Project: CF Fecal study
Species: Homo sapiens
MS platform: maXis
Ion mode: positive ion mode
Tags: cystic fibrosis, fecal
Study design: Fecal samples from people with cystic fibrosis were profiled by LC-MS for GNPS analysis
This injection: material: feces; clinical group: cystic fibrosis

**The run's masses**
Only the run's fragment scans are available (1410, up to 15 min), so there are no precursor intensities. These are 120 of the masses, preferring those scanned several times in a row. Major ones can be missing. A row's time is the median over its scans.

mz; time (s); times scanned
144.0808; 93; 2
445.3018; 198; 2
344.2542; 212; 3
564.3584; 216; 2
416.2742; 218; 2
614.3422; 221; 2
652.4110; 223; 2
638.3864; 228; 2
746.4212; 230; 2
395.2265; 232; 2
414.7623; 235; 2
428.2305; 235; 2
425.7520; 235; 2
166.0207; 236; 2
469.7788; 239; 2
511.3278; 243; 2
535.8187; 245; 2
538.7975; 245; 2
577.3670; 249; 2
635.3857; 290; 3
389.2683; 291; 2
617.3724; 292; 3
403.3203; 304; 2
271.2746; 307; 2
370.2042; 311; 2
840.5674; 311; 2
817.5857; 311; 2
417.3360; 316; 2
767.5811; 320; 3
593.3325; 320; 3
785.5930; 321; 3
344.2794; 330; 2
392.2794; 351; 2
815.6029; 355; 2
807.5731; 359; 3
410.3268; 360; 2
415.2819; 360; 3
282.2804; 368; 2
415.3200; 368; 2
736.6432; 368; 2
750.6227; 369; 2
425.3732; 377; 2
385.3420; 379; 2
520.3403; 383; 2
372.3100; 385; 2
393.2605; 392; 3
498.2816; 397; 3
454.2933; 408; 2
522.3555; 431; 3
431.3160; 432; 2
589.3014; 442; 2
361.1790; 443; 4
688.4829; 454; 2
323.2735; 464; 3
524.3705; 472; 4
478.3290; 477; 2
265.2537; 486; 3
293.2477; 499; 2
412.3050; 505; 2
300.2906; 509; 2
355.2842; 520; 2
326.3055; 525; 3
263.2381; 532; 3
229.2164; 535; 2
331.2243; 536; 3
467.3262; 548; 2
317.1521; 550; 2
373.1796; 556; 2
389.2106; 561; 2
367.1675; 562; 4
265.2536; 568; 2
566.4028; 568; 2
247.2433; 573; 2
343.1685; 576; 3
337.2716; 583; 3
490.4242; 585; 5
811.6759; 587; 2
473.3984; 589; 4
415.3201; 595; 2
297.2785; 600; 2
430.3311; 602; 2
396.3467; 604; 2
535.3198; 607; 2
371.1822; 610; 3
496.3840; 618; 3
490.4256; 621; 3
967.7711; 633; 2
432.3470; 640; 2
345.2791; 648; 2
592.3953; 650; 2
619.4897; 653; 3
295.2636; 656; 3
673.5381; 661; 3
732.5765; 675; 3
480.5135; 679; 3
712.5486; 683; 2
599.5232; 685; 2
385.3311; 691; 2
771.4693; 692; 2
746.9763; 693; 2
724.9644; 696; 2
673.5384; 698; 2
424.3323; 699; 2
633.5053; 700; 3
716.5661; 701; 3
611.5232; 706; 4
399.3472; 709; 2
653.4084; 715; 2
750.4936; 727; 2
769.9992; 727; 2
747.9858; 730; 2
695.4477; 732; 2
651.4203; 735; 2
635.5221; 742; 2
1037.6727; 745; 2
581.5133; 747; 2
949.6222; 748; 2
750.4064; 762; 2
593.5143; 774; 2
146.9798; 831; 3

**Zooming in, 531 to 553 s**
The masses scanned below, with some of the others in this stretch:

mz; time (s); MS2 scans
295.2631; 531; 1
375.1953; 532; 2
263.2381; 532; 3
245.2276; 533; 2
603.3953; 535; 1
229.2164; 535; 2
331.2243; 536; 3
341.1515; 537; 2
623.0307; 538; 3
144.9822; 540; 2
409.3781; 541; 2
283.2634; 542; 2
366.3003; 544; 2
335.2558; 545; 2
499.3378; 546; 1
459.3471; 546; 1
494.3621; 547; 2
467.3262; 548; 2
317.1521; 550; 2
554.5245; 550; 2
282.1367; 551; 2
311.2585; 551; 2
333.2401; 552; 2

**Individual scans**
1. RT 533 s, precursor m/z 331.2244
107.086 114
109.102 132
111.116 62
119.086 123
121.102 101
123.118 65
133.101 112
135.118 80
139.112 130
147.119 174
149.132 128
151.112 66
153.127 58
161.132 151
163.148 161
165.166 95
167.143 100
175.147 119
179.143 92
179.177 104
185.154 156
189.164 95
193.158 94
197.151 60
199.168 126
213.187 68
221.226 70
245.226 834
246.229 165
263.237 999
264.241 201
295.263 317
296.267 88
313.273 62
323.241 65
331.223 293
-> Composition C19H32NaO3+; not identified further. This ion alone may not settle the call. Confidence 0.96.
Fragment ions: 107.086: C8H11+ | 111.116: C8H15+ | 119.086: C9H11+ | 133.101: C10H13+ loss of C9H19NaO3 | 139.112: C9H15O+ loss of C10H17NaO2 | 149.132: C11H17+ loss of C8H15NaO3 | 151.112: C10H15O+ loss of C9H17NaO2 | 153.127: C10H17O+ loss of C9H15NaO2 | 161.132: C12H17+ loss of C7H15NaO3 | 163.148: C12H19+ loss of C7H13NaO3 | 167.143: C11H19O+ loss of C8H13NaO2 | 179.143: C12H19O+ loss of C7H13NaO2 | 185.154: C11H21O2+ loss of C8H11NaO | 189.164: C14H21+ loss of C5H11NaO3 | 193.158: C13H21O+ loss of C6H11NaO2 | 197.151: C10H22NaO2+ loss of C9H10O | 199.168: C12H23O2+ loss of C7H9NaO | 221.226: C16H29+ loss of C3H3NaO3 | 245.226: C18H29+ loss of CH3NaO3 | 263.237: C18H31O+ loss of CHNaO2 | 331.223: C19H32NaO3+ precursor

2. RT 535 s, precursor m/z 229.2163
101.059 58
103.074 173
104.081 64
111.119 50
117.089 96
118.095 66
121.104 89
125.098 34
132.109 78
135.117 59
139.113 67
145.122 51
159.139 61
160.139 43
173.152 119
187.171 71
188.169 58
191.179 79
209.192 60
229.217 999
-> Composition C14H29O2+; not identified further. A better scan would help confirm this.

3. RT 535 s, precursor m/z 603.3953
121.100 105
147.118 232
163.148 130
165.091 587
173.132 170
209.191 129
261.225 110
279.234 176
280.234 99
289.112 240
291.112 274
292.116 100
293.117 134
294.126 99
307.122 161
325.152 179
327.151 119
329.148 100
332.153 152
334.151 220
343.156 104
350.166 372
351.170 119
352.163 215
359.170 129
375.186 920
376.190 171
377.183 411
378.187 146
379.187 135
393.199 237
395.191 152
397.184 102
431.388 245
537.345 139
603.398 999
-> Low-mass fragments fit 173.132 C13H17+, 163.148 C12H19+, 121.100 C9H13+.

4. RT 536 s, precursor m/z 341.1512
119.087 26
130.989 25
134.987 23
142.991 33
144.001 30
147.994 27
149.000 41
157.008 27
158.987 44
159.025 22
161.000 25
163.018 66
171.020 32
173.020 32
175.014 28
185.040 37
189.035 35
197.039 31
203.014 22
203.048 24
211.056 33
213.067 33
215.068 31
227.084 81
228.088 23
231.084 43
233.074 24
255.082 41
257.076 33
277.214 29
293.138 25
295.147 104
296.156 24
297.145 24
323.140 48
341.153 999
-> Tentative composition C18H26ClO4+.

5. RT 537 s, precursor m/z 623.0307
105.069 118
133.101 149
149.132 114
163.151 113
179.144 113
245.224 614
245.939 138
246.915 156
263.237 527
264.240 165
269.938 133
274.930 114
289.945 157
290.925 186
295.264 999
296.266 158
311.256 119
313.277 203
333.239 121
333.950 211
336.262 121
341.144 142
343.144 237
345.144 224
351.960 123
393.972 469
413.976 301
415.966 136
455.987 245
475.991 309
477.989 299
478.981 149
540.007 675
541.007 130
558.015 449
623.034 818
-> Low-mass fragments fit 149.132 C11H17+, 133.101 C10H13+, 105.069 C8H9+.

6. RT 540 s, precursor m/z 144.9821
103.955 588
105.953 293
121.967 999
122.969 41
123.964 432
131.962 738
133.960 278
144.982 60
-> Reads as inorganic or metal-containing ion. Confidence 0.80.

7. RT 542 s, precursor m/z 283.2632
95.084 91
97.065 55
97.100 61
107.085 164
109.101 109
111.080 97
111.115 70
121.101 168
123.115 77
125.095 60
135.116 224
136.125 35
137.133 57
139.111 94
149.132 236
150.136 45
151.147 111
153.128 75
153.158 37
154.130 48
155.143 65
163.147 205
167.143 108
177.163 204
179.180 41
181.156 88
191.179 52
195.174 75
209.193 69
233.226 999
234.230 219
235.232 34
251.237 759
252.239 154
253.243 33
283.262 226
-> Tentatively the lipid FA 17:1 methyl ester (C18H34O2, [M+H]+). Confidence 0.53.
Fragment ions: 97.065: C6H9O+ loss of C12H26O | 107.085: C8H11+ | 109.101: C8H13+ loss of C10H22O2 | 111.080: C7H11O+ loss of C11H24O | 121.101: C9H13+ | 125.095: C8H13O+ loss of C10H22O | 137.133: C10H17+ loss of C8H18O2 | 139.111: C9H15O+ loss of C9H20O | 149.132: C11H17+ | 153.128: C10H17O+ loss of C8H18O | 155.143: C10H19O+ loss of C8H16O | 167.143: C11H19O+ loss of C7H16O | 179.180: C13H23+ loss of C5H12O2 | 195.174: C13H23O+ loss of C5H12O | 233.226: C17H29+ | 251.237: C17H31O+ loss of CH4O | 283.262: C18H35O2+ precursor

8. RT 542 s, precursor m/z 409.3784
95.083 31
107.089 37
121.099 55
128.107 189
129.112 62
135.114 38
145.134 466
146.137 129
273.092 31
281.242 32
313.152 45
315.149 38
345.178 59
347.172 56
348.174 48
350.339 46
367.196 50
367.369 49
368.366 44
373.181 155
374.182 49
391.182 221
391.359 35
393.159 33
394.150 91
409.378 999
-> Tentative composition C25H49N2O2+.

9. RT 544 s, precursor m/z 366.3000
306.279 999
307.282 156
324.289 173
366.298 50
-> Likely formula C22H39NO3 ([M+H]+, ion C22H40NO3+). Confidence 0.93. Likely class: Fatty Acyls.
Fragment ions: 306.279: C20H36NO+ loss of C2H4O2 | 324.289: C20H38NO2+ loss of C2H2O | 366.298: C22H40NO3+ precursor
Chance of each structure for C22H39NO3 [M+H]+: CCCCCC=CCC=CCCCCCCCC(=O)NCCOC(C)=O (in silico) (16%) | something else (84%)

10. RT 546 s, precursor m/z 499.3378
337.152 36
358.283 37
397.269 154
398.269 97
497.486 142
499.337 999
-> Tentative composition C29H48NaO5+. This ion alone may not settle the call.

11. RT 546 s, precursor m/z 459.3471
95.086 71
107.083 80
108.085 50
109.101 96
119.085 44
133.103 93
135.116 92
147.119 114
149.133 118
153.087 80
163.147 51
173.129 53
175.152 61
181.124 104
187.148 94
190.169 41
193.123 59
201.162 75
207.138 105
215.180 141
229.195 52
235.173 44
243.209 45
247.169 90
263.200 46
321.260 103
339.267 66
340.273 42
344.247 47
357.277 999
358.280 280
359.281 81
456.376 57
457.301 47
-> Tentative composition C29H47O4+. Confidence 0.55. Likely class: Steroids and steroid derivatives.
Fragment ions: 95.086: C7H11+ | 109.101: C8H13+ | 119.085: C9H11+ | 135.116: C10H15+ | 149.133: C11H17+ | 187.148: C14H19+ | 207.138: C13H19O2+ | 215.180: C16H23+ | 229.195: C17H25+ | 247.169: C16H23O2+ | 263.200: C17H27O2+ loss of C12H20O2 | 339.267: C24H35O+ loss of C5H12O3 | 357.277: C24H37O2+ loss of C5H10O2

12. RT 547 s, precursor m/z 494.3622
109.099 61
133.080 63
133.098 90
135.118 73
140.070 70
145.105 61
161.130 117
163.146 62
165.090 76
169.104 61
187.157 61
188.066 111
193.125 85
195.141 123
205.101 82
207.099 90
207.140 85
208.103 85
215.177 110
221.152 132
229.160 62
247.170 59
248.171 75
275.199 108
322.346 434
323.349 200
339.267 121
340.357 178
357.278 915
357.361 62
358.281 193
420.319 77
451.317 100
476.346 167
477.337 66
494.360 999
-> Probably LPE O-20:1, C25H52NO6P, as [M+H]+. A better scan would help confirm this. Confidence 0.81.
Fragment ions: 140.070: C7H10NO2+ | 165.090: C10H13O2+ | 229.160: C16H21O+ | 247.170: C16H23O2+ | 322.346: C22H44N+ loss of C3H9O6P | 339.267: C17H40O4P+ loss of C8H13NO2 | 340.357: C22H46NO+ loss of C3H7O5P | 357.278: C24H37O2+ | 451.317: C23H48O6P+ loss of C2H5N | 494.360: C25H53NO6P+ precursor

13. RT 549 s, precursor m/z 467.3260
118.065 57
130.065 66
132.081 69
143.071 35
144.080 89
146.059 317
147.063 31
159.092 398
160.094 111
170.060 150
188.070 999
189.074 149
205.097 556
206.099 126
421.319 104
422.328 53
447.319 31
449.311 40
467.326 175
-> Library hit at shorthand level: FA 18:2 amide of tryptophan | C29H42N2O3 | [M+H]+. The chain is known only by its carbons and double bonds. Belongs to N-acyl amide.
Fragment ions: 118.065: C8H8N+ | 130.065: C9H8N+ | 132.081: C9H10N+ | 144.080: C10H10N+ | 146.059: C9H8NO+ | 159.092: C10H11N2+ | 170.060: C11H8NO+ | 188.070: C11H10NO2+ | 205.097: C11H13N2O2+ | 421.319: C28H41N2O+ loss of CH2O2 | 467.326: C29H43N2O3+ precursor

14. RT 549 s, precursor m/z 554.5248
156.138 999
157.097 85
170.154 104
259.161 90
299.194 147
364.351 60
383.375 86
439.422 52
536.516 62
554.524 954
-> Candidate ion formulas, none certain: C33H68N3O3+ 0.11.

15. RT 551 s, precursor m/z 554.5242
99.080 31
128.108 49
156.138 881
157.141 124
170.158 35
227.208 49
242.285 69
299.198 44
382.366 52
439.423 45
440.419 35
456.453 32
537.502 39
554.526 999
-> Candidate ion formulas, none certain: C33H68N3O3+ 0.54. If right, neutral C33H67N3O3, [M+H]+. Under C33H68N3O3+: fragments: 537.502 C33H65N2O3+, 382.366 C24H48NO2+, 242.285 C16H36N+, 156.138 C9H18NO+.

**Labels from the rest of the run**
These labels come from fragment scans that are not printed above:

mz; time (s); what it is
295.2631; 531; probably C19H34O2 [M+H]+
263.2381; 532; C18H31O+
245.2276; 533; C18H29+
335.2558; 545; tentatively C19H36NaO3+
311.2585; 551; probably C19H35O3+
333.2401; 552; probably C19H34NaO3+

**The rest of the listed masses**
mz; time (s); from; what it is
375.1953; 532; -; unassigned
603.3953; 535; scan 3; unassigned
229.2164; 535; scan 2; probably C14H29O2+
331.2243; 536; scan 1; probably C19H32NaO3+
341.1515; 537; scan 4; tentatively C18H26ClO4+
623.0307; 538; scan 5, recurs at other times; unassigned (perhaps background, or a peak's tail)
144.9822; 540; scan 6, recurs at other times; probably an inorganic or metal-containing ion (perhaps background, or a peak's tail)
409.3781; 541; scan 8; tentatively C25H49N2O2+
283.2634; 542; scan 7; tentatively FA 17:1 methyl ester, C18H34O2 [M+H]+
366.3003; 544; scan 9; probably C22H39NO3 [M+H]+
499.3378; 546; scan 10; tentatively C29H48NaO5+
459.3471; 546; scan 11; tentatively C29H47O4+
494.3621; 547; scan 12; likely LPE O-20:1, C25H52NO6P [M+H]+
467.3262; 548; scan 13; putatively FA 18:2 amide of tryptophan, C29H42N2O3 [M+H]+
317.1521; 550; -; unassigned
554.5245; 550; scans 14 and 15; unassigned
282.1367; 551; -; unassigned